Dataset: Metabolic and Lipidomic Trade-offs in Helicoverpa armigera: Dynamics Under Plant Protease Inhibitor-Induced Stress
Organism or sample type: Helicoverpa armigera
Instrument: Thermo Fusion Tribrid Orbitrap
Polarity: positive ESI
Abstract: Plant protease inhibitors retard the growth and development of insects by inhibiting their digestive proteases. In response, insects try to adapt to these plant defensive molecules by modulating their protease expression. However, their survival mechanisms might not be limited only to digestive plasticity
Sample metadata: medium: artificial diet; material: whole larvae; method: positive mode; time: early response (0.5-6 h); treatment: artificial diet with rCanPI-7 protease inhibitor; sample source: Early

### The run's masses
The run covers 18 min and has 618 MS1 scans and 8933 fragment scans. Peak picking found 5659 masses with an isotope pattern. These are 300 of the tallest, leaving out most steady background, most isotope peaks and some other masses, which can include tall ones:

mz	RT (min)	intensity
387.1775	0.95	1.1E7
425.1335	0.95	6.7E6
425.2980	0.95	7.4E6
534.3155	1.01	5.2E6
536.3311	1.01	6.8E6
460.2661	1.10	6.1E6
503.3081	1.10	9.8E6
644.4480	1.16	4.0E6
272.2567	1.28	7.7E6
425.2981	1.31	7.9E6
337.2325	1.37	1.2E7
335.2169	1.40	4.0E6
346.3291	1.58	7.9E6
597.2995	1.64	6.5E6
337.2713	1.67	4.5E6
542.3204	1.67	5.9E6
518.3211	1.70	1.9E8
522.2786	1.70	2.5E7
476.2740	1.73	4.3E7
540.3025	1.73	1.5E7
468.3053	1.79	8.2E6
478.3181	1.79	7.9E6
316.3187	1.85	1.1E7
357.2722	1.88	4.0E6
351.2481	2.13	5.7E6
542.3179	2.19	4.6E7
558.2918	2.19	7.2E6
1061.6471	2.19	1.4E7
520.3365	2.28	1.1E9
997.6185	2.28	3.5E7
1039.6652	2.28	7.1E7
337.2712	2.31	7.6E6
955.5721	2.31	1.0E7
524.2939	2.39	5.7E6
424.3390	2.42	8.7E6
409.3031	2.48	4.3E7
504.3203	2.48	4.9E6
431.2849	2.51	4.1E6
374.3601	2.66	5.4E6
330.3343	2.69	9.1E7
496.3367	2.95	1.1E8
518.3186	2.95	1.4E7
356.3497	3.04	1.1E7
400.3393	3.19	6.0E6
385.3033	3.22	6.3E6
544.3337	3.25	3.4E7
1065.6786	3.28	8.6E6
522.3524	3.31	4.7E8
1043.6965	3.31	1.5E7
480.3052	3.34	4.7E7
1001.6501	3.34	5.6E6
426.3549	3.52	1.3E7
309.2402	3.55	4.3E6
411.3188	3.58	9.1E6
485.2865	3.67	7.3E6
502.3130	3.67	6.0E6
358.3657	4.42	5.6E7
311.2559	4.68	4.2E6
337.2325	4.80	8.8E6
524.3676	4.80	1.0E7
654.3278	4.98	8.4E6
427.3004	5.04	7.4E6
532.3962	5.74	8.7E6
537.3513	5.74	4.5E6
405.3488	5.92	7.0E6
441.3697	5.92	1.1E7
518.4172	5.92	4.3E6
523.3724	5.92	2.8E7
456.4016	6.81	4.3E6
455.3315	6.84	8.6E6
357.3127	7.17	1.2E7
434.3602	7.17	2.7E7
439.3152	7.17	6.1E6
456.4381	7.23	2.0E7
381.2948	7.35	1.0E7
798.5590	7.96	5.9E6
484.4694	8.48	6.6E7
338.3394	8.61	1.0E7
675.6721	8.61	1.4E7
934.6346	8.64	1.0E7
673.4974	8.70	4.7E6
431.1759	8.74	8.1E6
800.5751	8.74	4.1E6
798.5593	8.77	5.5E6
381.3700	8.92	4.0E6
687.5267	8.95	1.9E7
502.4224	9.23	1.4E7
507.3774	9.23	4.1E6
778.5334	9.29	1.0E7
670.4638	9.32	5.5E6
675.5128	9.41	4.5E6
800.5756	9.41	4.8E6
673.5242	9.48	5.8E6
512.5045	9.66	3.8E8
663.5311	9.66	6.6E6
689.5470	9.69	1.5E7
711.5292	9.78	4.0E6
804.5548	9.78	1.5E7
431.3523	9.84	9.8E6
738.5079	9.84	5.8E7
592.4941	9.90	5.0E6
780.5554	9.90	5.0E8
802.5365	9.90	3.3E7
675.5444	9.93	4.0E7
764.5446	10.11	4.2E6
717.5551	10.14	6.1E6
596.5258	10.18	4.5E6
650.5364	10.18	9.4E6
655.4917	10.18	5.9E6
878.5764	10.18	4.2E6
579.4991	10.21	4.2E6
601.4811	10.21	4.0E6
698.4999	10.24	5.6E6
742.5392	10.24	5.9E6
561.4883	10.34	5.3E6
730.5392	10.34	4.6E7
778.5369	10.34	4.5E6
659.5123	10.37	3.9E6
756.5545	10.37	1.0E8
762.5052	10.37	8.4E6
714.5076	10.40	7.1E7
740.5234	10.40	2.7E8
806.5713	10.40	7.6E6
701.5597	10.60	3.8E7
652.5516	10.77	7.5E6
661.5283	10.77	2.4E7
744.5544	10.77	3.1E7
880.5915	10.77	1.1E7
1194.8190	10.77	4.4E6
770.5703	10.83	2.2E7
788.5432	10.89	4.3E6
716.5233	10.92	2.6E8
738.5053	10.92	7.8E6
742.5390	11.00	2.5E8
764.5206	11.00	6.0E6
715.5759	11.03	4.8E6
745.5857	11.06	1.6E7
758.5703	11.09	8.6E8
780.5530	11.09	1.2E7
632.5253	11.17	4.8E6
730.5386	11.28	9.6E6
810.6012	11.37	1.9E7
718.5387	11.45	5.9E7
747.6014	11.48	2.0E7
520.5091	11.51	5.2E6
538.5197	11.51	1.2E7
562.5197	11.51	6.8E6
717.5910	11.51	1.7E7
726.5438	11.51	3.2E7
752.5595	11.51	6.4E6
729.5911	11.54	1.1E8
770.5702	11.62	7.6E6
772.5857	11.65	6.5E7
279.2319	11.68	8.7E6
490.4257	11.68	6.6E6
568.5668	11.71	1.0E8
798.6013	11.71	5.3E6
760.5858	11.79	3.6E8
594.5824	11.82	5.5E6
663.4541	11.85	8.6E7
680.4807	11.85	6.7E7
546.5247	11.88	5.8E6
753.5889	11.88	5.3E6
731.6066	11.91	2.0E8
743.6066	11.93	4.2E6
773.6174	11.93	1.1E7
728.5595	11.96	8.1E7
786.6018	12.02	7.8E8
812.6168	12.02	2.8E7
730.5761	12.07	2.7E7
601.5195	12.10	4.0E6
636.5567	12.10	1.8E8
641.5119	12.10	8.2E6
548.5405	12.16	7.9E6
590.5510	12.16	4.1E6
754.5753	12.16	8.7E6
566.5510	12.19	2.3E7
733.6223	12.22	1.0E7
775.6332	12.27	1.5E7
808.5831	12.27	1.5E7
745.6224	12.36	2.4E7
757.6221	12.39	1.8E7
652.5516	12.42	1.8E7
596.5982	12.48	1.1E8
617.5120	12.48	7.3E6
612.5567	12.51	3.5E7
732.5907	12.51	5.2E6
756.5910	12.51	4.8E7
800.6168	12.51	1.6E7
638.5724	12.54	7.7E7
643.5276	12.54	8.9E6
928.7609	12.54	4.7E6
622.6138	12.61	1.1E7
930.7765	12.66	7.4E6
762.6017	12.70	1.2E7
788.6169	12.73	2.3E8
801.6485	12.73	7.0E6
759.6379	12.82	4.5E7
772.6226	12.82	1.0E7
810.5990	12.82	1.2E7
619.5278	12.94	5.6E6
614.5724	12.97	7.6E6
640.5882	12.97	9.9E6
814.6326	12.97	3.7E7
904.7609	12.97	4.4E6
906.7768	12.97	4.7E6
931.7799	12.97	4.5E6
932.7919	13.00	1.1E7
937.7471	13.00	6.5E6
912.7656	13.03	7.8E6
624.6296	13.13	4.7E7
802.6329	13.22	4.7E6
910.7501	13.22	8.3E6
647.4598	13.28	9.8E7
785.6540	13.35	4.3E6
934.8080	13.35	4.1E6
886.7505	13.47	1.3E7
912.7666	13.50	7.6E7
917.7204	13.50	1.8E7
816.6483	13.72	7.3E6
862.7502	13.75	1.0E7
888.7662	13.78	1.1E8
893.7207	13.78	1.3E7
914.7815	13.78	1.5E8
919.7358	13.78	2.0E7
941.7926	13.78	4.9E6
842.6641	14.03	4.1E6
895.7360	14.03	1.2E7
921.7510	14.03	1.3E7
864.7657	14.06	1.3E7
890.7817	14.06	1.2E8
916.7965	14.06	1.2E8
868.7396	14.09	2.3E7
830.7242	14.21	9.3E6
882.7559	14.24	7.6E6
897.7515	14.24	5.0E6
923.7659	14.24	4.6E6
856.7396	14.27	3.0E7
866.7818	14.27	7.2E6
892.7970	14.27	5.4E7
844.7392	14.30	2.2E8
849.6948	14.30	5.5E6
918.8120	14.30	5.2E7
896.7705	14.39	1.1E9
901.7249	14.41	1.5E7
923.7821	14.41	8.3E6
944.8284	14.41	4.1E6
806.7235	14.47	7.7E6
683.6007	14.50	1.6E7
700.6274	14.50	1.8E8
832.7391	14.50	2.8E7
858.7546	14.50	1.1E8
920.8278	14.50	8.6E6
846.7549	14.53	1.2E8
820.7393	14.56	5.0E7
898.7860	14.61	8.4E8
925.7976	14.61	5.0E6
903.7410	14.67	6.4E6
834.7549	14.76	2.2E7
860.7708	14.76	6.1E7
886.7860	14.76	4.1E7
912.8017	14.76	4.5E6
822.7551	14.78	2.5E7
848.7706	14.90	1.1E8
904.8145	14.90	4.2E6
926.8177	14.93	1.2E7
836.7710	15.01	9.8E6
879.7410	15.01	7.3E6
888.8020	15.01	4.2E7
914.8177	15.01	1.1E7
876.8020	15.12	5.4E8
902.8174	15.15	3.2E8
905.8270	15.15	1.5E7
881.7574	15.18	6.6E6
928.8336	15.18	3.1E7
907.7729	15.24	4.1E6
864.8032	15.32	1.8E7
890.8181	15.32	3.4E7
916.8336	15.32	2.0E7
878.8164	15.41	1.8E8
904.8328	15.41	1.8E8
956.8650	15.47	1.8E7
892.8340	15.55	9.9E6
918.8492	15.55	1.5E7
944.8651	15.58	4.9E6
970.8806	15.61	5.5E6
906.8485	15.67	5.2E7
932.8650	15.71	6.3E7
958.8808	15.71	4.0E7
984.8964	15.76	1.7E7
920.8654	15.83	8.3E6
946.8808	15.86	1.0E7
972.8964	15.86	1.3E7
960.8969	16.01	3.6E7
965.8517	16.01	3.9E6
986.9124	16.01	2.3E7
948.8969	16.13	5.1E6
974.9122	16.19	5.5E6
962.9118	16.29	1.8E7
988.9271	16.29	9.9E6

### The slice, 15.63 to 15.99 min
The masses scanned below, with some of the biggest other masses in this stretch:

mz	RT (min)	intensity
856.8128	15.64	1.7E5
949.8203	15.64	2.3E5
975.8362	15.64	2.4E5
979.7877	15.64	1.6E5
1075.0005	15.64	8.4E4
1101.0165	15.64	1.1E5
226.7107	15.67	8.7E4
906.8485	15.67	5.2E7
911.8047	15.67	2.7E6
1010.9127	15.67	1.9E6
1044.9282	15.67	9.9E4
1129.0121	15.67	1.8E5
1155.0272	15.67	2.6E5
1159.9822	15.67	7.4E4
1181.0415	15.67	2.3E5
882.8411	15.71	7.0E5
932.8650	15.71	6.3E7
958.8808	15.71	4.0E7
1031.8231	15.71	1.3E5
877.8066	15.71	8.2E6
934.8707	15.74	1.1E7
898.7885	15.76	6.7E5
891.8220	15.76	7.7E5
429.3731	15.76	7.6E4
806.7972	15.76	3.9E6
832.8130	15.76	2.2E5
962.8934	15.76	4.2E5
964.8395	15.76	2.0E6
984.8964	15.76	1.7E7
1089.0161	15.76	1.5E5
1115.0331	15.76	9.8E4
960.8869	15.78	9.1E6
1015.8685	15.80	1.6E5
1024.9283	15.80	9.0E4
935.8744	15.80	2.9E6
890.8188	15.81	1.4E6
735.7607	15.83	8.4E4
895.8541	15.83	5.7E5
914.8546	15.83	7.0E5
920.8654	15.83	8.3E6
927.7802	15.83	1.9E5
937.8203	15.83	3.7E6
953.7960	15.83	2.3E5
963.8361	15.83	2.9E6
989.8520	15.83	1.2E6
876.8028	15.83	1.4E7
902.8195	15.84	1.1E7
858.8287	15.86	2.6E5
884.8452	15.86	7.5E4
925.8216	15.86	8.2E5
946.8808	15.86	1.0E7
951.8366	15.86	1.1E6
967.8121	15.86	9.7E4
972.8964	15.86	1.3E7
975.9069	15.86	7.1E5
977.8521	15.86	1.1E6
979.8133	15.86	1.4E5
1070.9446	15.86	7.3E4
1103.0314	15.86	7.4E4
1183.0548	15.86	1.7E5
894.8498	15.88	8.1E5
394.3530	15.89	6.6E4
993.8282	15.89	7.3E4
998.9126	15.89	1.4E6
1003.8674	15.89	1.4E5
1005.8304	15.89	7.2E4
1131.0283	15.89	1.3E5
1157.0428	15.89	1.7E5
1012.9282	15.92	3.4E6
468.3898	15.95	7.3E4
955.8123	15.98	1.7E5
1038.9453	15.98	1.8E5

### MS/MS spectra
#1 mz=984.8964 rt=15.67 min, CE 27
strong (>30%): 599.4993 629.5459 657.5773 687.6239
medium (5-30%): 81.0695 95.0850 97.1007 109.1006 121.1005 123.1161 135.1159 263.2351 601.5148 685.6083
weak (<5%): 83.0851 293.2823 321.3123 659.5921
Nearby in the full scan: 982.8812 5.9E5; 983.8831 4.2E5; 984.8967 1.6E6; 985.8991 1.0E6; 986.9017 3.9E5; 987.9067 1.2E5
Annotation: Lipid: TG 60:4 (C63H114O6, [M+NH4]+).
Peak formulas, by exact mass: 81.0695 = C6H9+ | 83.0851 = C6H11+ | 95.0850 = C7H11+ | 97.1007 = C7H13+ | 109.1006 = C8H13+ | 121.1005 = C9H13+ | 123.1161 = C9H15+ | 135.1159 = C10H15+ | 263.2351 = C18H31O+ | 321.3123 = C22H41O+ | 599.4993 = C39H67O4+ | 601.5148 = C39H69O4+ | 629.5459 = C41H73O4+ | 657.5773 = C43H77O4+ | 685.6083 = C45H81O4+ | 687.6239 = C45H83O4+

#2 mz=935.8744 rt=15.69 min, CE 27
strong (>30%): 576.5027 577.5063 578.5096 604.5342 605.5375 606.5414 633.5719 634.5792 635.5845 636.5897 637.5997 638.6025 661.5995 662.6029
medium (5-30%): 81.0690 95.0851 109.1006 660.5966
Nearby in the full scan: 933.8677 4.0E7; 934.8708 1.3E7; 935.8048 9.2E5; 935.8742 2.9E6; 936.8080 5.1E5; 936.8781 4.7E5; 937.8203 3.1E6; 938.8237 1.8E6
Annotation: Ion formula C58H115N2O6+; adduct and structure open. This ion alone may not settle the call. (p = 0.98).
Peak formulas, by exact mass: 81.0690 = C6H9+ | 95.0851 = C7H11+ | 109.1006 = C8H13+ | 578.5096 = C36H68NO4+ | 606.5414 = C38H72NO4+ | 633.5719 = C36H77N2O6+ | 636.5897 = C40H78NO4+ | 638.6025 = C40H80NO4+ | 661.5995 = C38H81N2O6+ | 662.6029 = C42H80NO4+

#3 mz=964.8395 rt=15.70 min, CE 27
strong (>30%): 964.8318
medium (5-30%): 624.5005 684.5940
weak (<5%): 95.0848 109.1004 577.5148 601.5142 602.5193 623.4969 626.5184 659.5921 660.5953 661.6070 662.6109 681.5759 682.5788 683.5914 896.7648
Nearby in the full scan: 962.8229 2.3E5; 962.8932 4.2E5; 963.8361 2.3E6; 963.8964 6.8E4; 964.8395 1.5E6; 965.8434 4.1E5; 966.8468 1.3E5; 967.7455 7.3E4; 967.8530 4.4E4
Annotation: Tentative composition C60H111NNaO6+. This ion alone may not settle the call. (p = 0.69).
Peak formulas, by exact mass: 95.0848 = C7H11+ | 109.1004 = C8H13+ | 623.4969 = C39H68NaO4+ | 682.5788 = C44H76NO4+ | 684.5940 = C44H78NO4+ | 964.8318 = precursor

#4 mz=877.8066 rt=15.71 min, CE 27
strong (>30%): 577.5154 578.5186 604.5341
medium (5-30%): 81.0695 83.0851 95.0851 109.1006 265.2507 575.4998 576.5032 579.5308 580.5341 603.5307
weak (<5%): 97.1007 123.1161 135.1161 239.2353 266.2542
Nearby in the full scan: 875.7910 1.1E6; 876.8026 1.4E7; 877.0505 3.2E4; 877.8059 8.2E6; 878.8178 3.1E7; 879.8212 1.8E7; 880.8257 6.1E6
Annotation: Tentative composition C55H106NO6+.

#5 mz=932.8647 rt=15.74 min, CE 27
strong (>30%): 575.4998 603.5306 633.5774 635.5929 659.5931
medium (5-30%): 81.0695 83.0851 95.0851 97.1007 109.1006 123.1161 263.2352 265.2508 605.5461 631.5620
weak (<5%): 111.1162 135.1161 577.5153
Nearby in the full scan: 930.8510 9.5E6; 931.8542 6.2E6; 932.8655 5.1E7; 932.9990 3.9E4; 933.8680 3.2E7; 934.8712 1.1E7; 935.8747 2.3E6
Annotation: Lipid: TG 56:2 (C59H110O6, [M+NH4]+). Sum composition; the individual chains are not resolved.
Peak formulas, by exact mass: 81.0695 = C6H9+ | 83.0851 = C6H11+ | 95.0851 = C7H11+ | 97.1007 = C7H13+ | 109.1006 = C8H13+ | 111.1162 = C8H15+ | 123.1161 = C9H15+ | 135.1161 = C10H15+ | 263.2352 = C18H31O+ | 265.2508 = C18H33O+ | 575.4998 = C37H67O4+ | 577.5153 = C37H69O4+ | 603.5306 = C39H71O4+ | 605.5461 = C39H73O4+ | 631.5620 = C41H75O4+ | 633.5774 = C41H77O4+ | 635.5929 = C41H79O4+ | 659.5931 = C43H79O4+

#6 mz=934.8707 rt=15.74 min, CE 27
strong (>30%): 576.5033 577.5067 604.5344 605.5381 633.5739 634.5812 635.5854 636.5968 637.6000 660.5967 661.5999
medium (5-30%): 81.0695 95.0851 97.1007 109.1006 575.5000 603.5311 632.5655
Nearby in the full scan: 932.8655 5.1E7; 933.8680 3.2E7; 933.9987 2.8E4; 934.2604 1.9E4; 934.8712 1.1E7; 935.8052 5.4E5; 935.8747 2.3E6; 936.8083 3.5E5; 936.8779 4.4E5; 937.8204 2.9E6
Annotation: Tentative composition C59H114NO6+. What was isolated is the M+2 isotope of that ion. (p = 0.75)

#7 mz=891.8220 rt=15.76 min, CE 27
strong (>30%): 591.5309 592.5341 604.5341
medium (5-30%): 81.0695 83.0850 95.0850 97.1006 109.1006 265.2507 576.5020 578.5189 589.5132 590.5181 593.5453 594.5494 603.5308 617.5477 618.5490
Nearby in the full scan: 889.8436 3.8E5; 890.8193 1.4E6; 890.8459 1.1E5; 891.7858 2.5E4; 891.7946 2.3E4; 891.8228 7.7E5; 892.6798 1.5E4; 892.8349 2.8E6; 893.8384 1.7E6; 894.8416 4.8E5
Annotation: Tentative composition C56H108NO6+.

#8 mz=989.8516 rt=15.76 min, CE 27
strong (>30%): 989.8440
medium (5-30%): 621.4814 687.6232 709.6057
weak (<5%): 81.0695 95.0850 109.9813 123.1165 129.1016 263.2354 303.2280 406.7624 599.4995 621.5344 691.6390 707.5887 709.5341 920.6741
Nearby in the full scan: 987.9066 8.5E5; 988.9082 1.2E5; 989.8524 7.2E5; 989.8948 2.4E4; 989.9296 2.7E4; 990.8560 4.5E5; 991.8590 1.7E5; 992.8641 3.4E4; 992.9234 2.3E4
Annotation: Appears at about the same time as scan 1, and together they fit one molecule, C63H114O6, as [M+NH4]+ there and [M+Na]+ here. So this ion is probably C63H114NaO6+.
Peak formulas, by exact mass: 81.0695 = C6H9+ | 95.0850 = C7H11+ | 123.1165 = C9H15+ | 263.2354 = C18H31O+ | 621.4814 = C39H66NaO4+ | 621.5344 = C37H74NaO5+ | 691.6390 = C48H83O2+ | 709.5341 = C43H74NaO6+ | 989.8440 = precursor

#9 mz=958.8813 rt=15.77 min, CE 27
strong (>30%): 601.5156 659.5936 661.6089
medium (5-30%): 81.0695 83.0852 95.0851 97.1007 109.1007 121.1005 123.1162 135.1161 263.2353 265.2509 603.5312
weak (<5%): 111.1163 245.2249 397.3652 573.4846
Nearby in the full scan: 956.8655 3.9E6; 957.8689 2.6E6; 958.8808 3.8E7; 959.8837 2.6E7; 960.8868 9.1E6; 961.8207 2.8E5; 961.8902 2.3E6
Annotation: Level 3: TG 58:3 | C61H112O6 | [M+NH4]+. Only the total of carbons and double bonds is known.
Peak formulas, by exact mass: 81.0695 = C6H9+ | 83.0852 = C6H11+ | 95.0851 = C7H11+ | 97.1007 = C7H13+ | 109.1007 = C8H13+ | 121.1005 = C9H13+ | 123.1162 = C9H15+ | 135.1161 = C10H15+ | 263.2353 = C18H31O+ | 265.2509 = C18H33O+ | 397.3652 = C25H49O3+ | 573.4846 = C37H65O4+ | 601.5156 = C39H69O4+ | 603.5312 = C39H71O4+ | 659.5936 = C43H79O4+ | 661.6089 = C43H81O4+

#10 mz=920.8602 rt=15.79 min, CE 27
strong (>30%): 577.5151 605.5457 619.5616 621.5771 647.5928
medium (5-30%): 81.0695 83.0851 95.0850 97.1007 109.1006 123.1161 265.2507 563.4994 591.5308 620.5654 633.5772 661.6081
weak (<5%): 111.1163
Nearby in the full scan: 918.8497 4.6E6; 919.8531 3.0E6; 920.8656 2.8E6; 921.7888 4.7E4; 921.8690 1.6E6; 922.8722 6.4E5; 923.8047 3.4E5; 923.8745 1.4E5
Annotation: Lipid: TG 55:1 (C58H110O6, [M+NH4]+). Only the total of carbons and double bonds is known.
Peak formulas, by exact mass: 81.0695 = C6H9+ | 83.0851 = C6H11+ | 95.0850 = C7H11+ | 97.1007 = C7H13+ | 109.1006 = C8H13+ | 111.1163 = C8H15+ | 123.1161 = C9H15+ | 265.2507 = C18H33O+ | 563.4994 = C36H67O4+ | 577.5151 = C37H69O4+ | 591.5308 = C38H71O4+ | 605.5457 = C39H73O4+ | 619.5616 = C40H75O4+ | 621.5771 = C40H77O4+ | 633.5772 = C41H77O4+ | 647.5928 = C42H79O4+ | 661.6081 = C43H81O4+

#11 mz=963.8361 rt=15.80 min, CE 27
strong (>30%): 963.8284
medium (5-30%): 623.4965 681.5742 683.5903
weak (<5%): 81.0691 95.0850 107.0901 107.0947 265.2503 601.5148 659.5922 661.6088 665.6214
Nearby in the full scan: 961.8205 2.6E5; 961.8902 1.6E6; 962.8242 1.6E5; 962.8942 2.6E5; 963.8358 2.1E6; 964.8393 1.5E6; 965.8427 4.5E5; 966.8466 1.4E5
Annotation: C61H112NaO6+; most likely C61H112O6 as [M+Na]+. No structure assigned. (p = 0.98). Class: Glycerolipids.
Peak formulas, by exact mass: 81.0691 = C6H9+ | 95.0850 = C7H11+ | 623.4965 = C39H68NaO4+ | 963.8284 = precursor

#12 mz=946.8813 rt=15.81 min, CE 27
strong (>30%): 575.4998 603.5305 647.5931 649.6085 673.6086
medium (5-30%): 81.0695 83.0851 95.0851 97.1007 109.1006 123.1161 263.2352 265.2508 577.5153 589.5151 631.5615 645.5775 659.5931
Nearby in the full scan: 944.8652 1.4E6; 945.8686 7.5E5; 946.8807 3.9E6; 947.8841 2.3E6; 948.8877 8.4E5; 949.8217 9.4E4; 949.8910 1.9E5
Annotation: Level 3: TG 57:2 | C60H112O6 | [M+NH4]+.
Peak formulas, by exact mass: 81.0695 = C6H9+ | 83.0851 = C6H11+ | 95.0851 = C7H11+ | 97.1007 = C7H13+ | 109.1006 = C8H13+ | 123.1161 = C9H15+ | 263.2352 = C18H31O+ | 265.2508 = C18H33O+ | 575.4998 = C37H67O4+ | 577.5153 = C37H69O4+ | 589.5151 = C38H69O4+ | 603.5305 = C39H71O4+ | 631.5615 = C41H75O4+ | 645.5775 = C42H77O4+ | 647.5931 = C42H79O4+ | 649.6085 = C42H81O4+ | 659.5931 = C43H79O4+ | 673.6086 = C44H81O4+

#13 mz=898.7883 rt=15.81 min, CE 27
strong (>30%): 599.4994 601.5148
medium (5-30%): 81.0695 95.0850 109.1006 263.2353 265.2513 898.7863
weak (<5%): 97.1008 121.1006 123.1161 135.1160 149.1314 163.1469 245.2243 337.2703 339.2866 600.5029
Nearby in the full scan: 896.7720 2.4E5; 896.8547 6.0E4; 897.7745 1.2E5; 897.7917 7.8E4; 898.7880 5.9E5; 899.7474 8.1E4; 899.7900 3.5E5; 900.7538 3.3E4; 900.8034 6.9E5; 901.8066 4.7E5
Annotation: C57H104NO6+; most likely C57H100O6 as [M+NH4]+. No structure assigned. (p = 0.97). Class: Glycerolipids.
Peak formulas, by exact mass: 81.0695 = C6H9+ | 95.0850 = C7H11+ | 109.1006 = C8H13+ | 135.1160 = C10H15+ | 245.2243 = C18H29+ | 263.2353 = C18H31O+ | 265.2513 = C18H33O+ | 599.4994 = C39H67O4+ | 601.5148 = C39H69O4+ | 898.7863 = precursor

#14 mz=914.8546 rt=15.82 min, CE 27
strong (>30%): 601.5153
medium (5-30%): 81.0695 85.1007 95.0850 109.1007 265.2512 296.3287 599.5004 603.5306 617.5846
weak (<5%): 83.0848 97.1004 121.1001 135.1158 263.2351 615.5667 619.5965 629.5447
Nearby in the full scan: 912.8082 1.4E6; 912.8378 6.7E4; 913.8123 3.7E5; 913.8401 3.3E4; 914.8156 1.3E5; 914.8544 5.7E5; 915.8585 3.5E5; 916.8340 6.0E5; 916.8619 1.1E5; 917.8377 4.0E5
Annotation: Tentative composition C59H112NO5+.
Peak formulas, by exact mass: 81.0695 = C6H9+ | 85.1007 = C6H13+ | 95.0850 = C7H11+ | 109.1007 = C8H13+ | 265.2512 = C18H33O+ | 296.3287 = C20H42N+ | 601.5153 = C39H69O4+ | 603.5306 = C39H71O4+ | 617.5846 = C41H77O3+ | 619.5965 = C41H79O3+

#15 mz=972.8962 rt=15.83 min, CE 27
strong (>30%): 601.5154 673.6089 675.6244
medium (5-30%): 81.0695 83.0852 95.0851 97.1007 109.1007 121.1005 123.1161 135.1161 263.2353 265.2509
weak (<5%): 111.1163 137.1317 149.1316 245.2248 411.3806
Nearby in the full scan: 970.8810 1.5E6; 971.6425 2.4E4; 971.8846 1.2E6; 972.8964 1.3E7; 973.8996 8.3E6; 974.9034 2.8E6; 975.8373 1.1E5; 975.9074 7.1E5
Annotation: [M+NH4]+ of TG 59:3, C62H114O6 (rule-based lipid annotation). Sum composition; the individual chains are not resolved.
Peak formulas, by exact mass: 81.0695 = C6H9+ | 83.0852 = C6H11+ | 95.0851 = C7H11+ | 97.1007 = C7H13+ | 109.1007 = C8H13+ | 121.1005 = C9H13+ | 123.1161 = C9H15+ | 135.1161 = C10H15+ | 263.2353 = C18H31O+ | 265.2509 = C18H33O+ | 411.3806 = C26H51O3+ | 601.5154 = C39H69O4+ | 673.6089 = C44H81O4+ | 675.6244 = C44H83O4+

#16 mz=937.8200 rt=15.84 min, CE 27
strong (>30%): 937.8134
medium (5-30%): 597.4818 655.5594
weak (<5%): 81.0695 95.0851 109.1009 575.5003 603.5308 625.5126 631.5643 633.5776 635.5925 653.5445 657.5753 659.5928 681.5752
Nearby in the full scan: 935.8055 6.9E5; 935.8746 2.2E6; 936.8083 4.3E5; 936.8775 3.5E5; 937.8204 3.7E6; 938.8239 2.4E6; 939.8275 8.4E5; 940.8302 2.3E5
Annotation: C59H110NaO6+; most likely C59H110O6 as [M+Na]+. No structure assigned. (p = 0.98). Class: Glycerolipids.
Peak formulas, by exact mass: 81.0695 = C6H9+ | 95.0851 = C7H11+ | 109.1009 = C8H13+ | 597.4818 = C37H66NaO4+ | 625.5126 = C39H70NaO4+ | 653.5445 = C41H74NaO4+ | 681.5752 = C43H78NaO4+ | 937.8134 = precursor

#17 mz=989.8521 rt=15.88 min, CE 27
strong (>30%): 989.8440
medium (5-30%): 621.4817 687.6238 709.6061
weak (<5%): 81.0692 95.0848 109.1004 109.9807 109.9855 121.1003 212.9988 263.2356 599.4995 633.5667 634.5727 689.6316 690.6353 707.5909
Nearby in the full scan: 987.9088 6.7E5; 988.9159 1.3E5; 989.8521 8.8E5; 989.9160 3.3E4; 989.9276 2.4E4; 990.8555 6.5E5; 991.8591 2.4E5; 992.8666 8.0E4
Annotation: This mass peaks at the same time as that of scan 1, and the two masses fit one molecule, C63H114O6, as [M+NH4]+ there and [M+Na]+ here. The ion is then C63H114NaO6+.
Peak formulas, by exact mass: 81.0692 = C6H9+ | 95.0848 = C7H11+ | 121.1003 = C9H13+ | 621.4817 = C39H66NaO4+ | 989.8440 = precursor

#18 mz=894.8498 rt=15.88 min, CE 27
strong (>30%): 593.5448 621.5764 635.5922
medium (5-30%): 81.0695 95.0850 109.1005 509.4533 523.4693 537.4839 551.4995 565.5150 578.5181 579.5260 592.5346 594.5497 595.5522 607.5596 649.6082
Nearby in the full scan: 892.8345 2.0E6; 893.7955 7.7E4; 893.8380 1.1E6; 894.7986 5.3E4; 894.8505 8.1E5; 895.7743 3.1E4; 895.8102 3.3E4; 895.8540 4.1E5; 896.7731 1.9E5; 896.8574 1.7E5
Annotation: [M+NH4]+ of TG 53:0, C56H108O6 (rule-based lipid annotation). Sum composition; the individual chains are not resolved.
Peak formulas, by exact mass: 81.0695 = C6H9+ | 95.0850 = C7H11+ | 109.1005 = C8H13+ | 509.4533 = C32H61O4+ | 523.4693 = C33H63O4+ | 537.4839 = C34H65O4+ | 551.4995 = C35H67O4+ | 565.5150 = C36H69O4+ | 593.5448 = C38H73O4+ | 607.5596 = C39H75O4+ | 621.5764 = C40H77O4+ | 635.5922 = C41H79O4+ | 649.6082 = C42H81O4+

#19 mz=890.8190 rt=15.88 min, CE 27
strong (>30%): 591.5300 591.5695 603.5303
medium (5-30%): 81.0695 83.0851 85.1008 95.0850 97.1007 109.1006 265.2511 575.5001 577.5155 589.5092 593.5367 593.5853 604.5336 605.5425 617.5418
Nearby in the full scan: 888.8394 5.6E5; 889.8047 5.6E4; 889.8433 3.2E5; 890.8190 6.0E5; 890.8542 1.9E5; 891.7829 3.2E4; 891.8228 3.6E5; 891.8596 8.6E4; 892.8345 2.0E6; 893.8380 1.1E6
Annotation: Ion formula C56H108NO6+; adduct and structure open. (p = 0.99). Class: Glycerolipids.
Peak formulas, by exact mass: 81.0695 = C6H9+ | 83.0851 = C6H11+ | 85.1008 = C6H13+ | 95.0850 = C7H11+ | 97.1007 = C7H13+ | 109.1006 = C8H13+ | 265.2511 = C18H33O+ | 575.5001 = C37H67O4+ | 577.5155 = C37H69O4+ | 591.5300 = C38H71O4+ | 591.5695 = C39H75O3+ | 593.5853 = C39H77O3+ | 603.5303 = C39H71O4+ | 605.5425 = C39H73O4+ | 617.5418 = C40H73O4+

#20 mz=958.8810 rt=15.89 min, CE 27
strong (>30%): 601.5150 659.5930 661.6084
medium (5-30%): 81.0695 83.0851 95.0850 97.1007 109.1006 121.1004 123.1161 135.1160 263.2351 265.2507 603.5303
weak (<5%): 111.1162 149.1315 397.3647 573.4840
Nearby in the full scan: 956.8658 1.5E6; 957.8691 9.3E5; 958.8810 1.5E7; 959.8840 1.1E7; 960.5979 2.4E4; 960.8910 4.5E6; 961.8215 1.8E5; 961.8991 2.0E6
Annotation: Lipid: TG 58:3 (C61H112O6, [M+NH4]+). Only the total of carbons and double bonds is known.
Peak formulas, by exact mass: 81.0695 = C6H9+ | 83.0851 = C6H11+ | 95.0850 = C7H11+ | 97.1007 = C7H13+ | 109.1006 = C8H13+ | 121.1004 = C9H13+ | 123.1161 = C9H15+ | 135.1160 = C10H15+ | 263.2351 = C18H31O+ | 265.2507 = C18H33O+ | 397.3647 = C25H49O3+ | 573.4840 = C37H65O4+ | 601.5150 = C39H69O4+ | 603.5303 = C39H71O4+ | 659.5930 = C43H79O4+ | 661.6084 = C43H81O4+

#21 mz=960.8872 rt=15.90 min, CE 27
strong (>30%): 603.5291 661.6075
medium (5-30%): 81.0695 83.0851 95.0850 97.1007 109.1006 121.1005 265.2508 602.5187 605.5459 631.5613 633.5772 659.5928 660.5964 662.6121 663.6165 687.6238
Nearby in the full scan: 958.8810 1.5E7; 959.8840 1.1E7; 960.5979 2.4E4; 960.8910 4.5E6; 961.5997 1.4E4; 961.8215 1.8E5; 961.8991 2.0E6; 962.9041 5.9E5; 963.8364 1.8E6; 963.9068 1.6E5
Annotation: Tentative composition C61H118NO6+.
Peak formulas, by exact mass: 81.0695 = C6H9+ | 83.0851 = C6H11+ | 95.0850 = C7H11+ | 97.1007 = C7H13+ | 109.1006 = C8H13+ | 121.1005 = C9H13+ | 265.2508 = C18H33O+ | 603.5291 = C39H71O4+ | 605.5459 = C39H73O4+ | 631.5613 = C41H75O4+ | 633.5772 = C41H77O4+ | 659.5928 = C43H79O4+ | 661.6075 = C43H81O4+ | 687.6238 = C45H83O4+

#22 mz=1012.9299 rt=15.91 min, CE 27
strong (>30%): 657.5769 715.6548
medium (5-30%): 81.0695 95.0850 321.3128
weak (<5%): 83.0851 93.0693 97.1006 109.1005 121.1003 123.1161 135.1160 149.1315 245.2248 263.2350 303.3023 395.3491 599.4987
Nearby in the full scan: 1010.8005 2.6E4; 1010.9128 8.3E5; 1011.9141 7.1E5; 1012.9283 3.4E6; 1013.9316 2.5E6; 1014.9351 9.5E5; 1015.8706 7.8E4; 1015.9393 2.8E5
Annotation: [M+NH4]+ of TG 62:4, C65H118O6 (rule-based lipid annotation). Sum composition; the individual chains are not resolved.
Peak formulas, by exact mass: 81.0695 = C6H9+ | 95.0850 = C7H11+ | 97.1006 = C7H13+ | 109.1005 = C8H13+ | 263.2350 = C18H31O+ | 321.3128 = C22H41O+ | 657.5769 = C43H77O4+ | 715.6548 = C47H87O4+

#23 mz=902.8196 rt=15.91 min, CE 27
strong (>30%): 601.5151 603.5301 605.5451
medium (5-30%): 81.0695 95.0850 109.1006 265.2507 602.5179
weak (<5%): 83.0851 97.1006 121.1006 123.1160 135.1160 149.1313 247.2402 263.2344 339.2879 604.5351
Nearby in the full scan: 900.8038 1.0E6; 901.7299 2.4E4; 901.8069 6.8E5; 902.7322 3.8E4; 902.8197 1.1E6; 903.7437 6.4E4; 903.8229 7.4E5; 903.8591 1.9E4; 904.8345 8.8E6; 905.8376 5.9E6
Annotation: Level 3: TG 54:3 | C57H104O6 | [M+NH4]+. Sum composition; the individual chains are not resolved.
Peak formulas, by exact mass: 81.0695 = C6H9+ | 95.0850 = C7H11+ | 97.1006 = C7H13+ | 109.1006 = C8H13+ | 135.1160 = C10H15+ | 265.2507 = C18H33O+ | 601.5151 = C39H69O4+ | 603.5301 = C39H71O4+ | 605.5451 = C39H73O4+

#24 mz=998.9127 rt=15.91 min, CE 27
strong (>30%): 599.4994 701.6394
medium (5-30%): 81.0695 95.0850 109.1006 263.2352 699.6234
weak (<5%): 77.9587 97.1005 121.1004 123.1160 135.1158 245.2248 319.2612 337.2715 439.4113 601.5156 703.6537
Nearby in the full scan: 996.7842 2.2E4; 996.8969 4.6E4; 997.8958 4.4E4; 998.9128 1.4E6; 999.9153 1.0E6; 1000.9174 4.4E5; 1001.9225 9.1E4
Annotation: triacylglycerol; TG 61:4; C64H116O6; [M+NH4]+.
Peak formulas, by exact mass: 81.0695 = C6H9+ | 95.0850 = C7H11+ | 109.1006 = C8H13+ | 123.1160 = C9H15+ | 263.2352 = C18H31O+ | 337.2715 = C21H37O3+ | 439.4113 = C28H55O3+ | 599.4994 = C39H67O4+ | 699.6234 = C46H83O4+ | 701.6394 = C46H85O4+

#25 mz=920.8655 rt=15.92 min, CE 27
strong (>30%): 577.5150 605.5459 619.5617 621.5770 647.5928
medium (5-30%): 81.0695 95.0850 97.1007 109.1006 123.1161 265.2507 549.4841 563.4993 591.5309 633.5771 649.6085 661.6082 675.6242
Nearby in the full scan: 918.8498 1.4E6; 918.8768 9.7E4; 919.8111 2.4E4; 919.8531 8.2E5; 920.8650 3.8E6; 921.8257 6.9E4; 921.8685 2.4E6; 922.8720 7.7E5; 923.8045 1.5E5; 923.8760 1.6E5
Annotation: Level 3: TG 55:1 | C58H110O6 | [M+NH4]+.
Peak formulas, by exact mass: 81.0695 = C6H9+ | 95.0850 = C7H11+ | 97.1007 = C7H13+ | 109.1006 = C8H13+ | 123.1161 = C9H15+ | 265.2507 = C18H33O+ | 549.4841 = C35H65O4+ | 563.4993 = C36H67O4+ | 577.5150 = C37H69O4+ | 591.5309 = C38H71O4+ | 605.5459 = C39H73O4+ | 619.5617 = C40H75O4+ | 621.5770 = C40H77O4+ | 633.5771 = C41H77O4+ | 647.5928 = C42H79O4+ | 649.6085 = C42H81O4+ | 661.6082 = C43H81O4+ | 675.6242 = C44H83O4+

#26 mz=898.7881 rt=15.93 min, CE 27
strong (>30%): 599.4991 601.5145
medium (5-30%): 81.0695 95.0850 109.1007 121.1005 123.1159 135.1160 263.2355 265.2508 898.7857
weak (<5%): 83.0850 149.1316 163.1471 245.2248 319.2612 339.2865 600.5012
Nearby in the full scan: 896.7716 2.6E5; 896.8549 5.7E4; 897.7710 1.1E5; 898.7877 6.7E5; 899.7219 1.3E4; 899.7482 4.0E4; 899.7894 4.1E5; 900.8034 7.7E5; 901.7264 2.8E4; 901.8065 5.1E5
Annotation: C57H104NO6+; most likely C57H100O6 as [M+NH4]+. No structure assigned. (p = 0.96). Class: Glycerolipids.
Peak formulas, by exact mass: 81.0695 = C6H9+ | 95.0850 = C7H11+ | 109.1007 = C8H13+ | 121.1005 = C9H13+ | 123.1159 = C9H15+ | 135.1160 = C10H15+ | 149.1316 = C11H17+ | 263.2355 = C18H31O+ | 265.2508 = C18H33O+ | 599.4991 = C39H67O4+ | 601.5145 = C39H69O4+ | 898.7857 = precursor

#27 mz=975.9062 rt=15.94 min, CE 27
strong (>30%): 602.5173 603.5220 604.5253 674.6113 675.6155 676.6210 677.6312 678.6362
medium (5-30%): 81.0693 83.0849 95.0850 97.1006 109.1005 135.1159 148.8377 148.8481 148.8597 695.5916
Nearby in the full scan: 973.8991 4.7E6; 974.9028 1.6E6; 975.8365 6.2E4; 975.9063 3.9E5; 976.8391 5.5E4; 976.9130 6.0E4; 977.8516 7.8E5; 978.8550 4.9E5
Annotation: Ion formula C61H119N2O6+; adduct and structure open. This ion alone may not settle the call. (p = 0.97).
Peak formulas, by exact mass: 81.0693 = C6H9+ | 83.0849 = C6H11+ | 95.0850 = C7H11+ | 97.1006 = C7H13+ | 109.1005 = C8H13+ | 135.1159 = C10H15+ | 603.5220 = C34H71N2O6+ | 604.5253 = C38H70NO4+ | 675.6155 = C39H83N2O6+ | 676.6210 = C43H82NO4+ | 678.6362 = C43H84NO4+ | 695.5916 = C41H79N2O6+

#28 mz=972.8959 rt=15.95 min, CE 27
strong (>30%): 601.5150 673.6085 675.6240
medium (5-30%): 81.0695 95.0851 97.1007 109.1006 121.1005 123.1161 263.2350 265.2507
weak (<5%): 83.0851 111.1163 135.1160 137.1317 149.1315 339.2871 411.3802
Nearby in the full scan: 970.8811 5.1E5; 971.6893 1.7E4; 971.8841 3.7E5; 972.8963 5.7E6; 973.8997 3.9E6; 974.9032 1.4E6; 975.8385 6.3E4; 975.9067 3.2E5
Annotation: Lipid: TG 59:3 (C62H114O6, [M+NH4]+).
Peak formulas, by exact mass: 81.0695 = C6H9+ | 83.0851 = C6H11+ | 95.0851 = C7H11+ | 97.1007 = C7H13+ | 109.1006 = C8H13+ | 121.1005 = C9H13+ | 123.1161 = C9H15+ | 135.1160 = C10H15+ | 263.2350 = C18H31O+ | 265.2507 = C18H33O+ | 411.3802 = C26H51O3+ | 601.5150 = C39H69O4+ | 673.6085 = C44H81O4+ | 675.6240 = C44H83O4+

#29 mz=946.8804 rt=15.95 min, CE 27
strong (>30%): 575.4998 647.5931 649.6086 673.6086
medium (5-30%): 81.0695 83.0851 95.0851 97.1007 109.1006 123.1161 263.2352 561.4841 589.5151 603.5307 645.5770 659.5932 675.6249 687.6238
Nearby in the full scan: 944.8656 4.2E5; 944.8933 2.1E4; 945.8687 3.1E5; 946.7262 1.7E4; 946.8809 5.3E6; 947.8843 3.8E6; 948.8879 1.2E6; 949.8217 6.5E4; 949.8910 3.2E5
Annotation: Level 3: TG 57:2 | C60H112O6 | [M+NH4]+.
Peak formulas, by exact mass: 81.0695 = C6H9+ | 83.0851 = C6H11+ | 95.0851 = C7H11+ | 97.1007 = C7H13+ | 109.1006 = C8H13+ | 123.1161 = C9H15+ | 263.2352 = C18H31O+ | 561.4841 = C36H65O4+ | 575.4998 = C37H67O4+ | 589.5151 = C38H69O4+ | 603.5307 = C39H71O4+ | 645.5770 = C42H77O4+ | 647.5931 = C42H79O4+ | 649.6086 = C42H81O4+ | 659.5932 = C43H79O4+ | 673.6086 = C44H81O4+ | 675.6249 = C44H83O4+ | 687.6238 = C45H83O4+

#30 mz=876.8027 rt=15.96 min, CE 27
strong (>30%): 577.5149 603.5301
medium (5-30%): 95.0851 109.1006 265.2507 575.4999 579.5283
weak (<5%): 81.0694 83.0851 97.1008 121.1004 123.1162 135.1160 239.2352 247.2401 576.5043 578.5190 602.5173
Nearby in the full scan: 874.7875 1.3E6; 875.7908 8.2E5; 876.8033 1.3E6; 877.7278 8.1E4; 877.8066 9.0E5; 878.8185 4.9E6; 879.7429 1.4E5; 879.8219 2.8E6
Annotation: triacylglycerol; TG 52:2; C55H102O6; [M+NH4]+. Sum composition; the individual chains are not resolved.
Peak formulas, by exact mass: 81.0694 = C6H9+ | 95.0851 = C7H11+ | 97.1008 = C7H13+ | 109.1006 = C8H13+ | 239.2352 = C16H31O+ | 265.2507 = C18H33O+ | 575.4999 = C37H67O4+ | 577.5149 = C37H69O4+ | 579.5283 = C37H71O4+ | 603.5301 = C39H71O4+

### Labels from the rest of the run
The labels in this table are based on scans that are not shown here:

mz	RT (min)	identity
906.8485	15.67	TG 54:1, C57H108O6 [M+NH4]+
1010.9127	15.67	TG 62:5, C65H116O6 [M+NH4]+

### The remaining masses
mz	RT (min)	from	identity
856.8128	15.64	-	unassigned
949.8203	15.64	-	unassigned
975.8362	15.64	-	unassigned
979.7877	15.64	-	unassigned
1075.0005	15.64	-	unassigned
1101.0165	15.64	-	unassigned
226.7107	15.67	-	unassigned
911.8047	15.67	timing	probably [M+Na]+ of the molecule that gives 906.8485 (TG 54:1)
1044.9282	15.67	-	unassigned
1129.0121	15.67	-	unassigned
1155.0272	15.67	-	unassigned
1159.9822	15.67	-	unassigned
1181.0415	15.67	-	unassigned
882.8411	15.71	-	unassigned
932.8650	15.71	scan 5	TG 56:2, C59H110O6 [M+NH4]+
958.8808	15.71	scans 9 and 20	TG 58:3, C61H112O6 [M+NH4]+
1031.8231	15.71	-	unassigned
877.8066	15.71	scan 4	perhaps an isotope peak of C55H106NO6+
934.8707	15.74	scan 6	perhaps an isotope peak of C59H114NO6+
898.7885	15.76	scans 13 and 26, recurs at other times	probably C57H100O6 [M+NH4]+ (perhaps background, or a peak's tail)
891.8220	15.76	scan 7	perhaps an isotope peak of C56H108NO6+
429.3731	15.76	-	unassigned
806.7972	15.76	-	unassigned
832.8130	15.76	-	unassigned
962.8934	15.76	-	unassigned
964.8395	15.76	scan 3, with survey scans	probably an isotope peak of 963.8361, and not the ion that its scan alone suggests
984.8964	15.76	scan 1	TG 60:4, C63H114O6 [M+NH4]+
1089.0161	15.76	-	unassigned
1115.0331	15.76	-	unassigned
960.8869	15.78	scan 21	tentatively C61H118NO6+
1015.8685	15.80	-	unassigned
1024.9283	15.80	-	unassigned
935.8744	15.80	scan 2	probably C58H115N2O6+
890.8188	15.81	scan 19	C56H108NO6+
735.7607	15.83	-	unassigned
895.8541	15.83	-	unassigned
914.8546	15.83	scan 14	tentatively C59H112NO5+
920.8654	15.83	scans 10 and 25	TG 55:1, C58H110O6 [M+NH4]+
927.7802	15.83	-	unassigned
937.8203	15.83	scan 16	probably C59H110O6 [M+Na]+
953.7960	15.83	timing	probably [M+K]+ of the molecule that gives 937.8203 (C59H110O6)
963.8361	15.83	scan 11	probably C61H112O6 [M+Na]+
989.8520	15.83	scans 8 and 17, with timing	probably [M+Na]+ of the molecule that gives 984.8964 (TG 60:4)
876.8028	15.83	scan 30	TG 52:2, C55H102O6 [M+NH4]+
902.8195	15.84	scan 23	TG 54:3, C57H104O6 [M+NH4]+
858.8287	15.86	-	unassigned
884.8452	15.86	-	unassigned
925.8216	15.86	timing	probably [M+Na]+ of the molecule that gives 920.8654 (TG 55:1)
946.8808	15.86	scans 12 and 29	TG 57:2, C60H112O6 [M+NH4]+
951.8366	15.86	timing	probably [M+Na]+ of the molecule that gives 946.8808 (TG 57:2)
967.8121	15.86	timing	probably [M+K]+ of the molecule that gives 946.8808 (TG 57:2)
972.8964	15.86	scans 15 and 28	TG 59:3, C62H114O6 [M+NH4]+
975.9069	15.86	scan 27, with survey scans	probably an isotope peak of 972.8964, and not the ion that its scan alone suggests
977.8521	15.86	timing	probably [M+Na]+ of the molecule that gives 972.8964 (TG 59:3)
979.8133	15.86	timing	probably [M+K]+ of the molecule that gives 963.8361 (C61H112O6)
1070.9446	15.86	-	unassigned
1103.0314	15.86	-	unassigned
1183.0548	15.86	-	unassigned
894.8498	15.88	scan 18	TG 53:0, C56H108O6 [M+NH4]+
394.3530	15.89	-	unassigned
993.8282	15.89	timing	probably [M+K]+ of the molecule that gives 972.8964 (TG 59:3)
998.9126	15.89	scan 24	TG 61:4, C64H116O6 [M+NH4]+
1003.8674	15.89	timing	probably [M+Na]+ of the molecule that gives 998.9126 (TG 61:4)
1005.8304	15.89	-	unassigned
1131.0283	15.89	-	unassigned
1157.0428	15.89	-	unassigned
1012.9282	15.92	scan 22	TG 62:4, C65H118O6 [M+NH4]+
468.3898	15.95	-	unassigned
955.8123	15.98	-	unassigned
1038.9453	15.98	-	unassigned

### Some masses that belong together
- At 15.67 min, 2 masses probably come from one molecule, TG 54:1 (C57H108O6): 906.8485 [M+NH4]+ and 911.8047 [M+Na]+.
- At 15.76 min, 2 masses probably come from one molecule, TG 60:4 (C63H114O6): 984.8964 [M+NH4]+ and 989.8520 [M+Na]+.
- At 15.83 min, 2 masses probably come from one molecule, TG 55:1 (C58H110O6): 920.8654 [M+NH4]+ and 925.8216 [M+Na]+.
- At 15.83 min, 2 masses probably come from one molecule, C59H110O6: 937.8203 [M+Na]+ and 953.7960 [M+K]+.
- At 15.83 min, 2 masses probably come from one molecule, C61H112O6: 963.8361 [M+Na]+ and 979.8133 [M+K]+.
- At 15.86 min, 3 masses probably come from one molecule, TG 59:3 (C62H114O6): 972.8964 [M+NH4]+, 977.8521 [M+Na]+ and 993.8282 [M+K]+.
- At 15.86 min, 3 masses probably come from one molecule, TG 57:2 (C60H112O6): 946.8808 [M+NH4]+, 951.8366 [M+Na]+ and 967.8121 [M+K]+.
- At 15.89 min, 2 masses probably come from one molecule, TG 61:4 (C64H116O6): 998.9126 [M+NH4]+ and 1003.8674 [M+Na]+.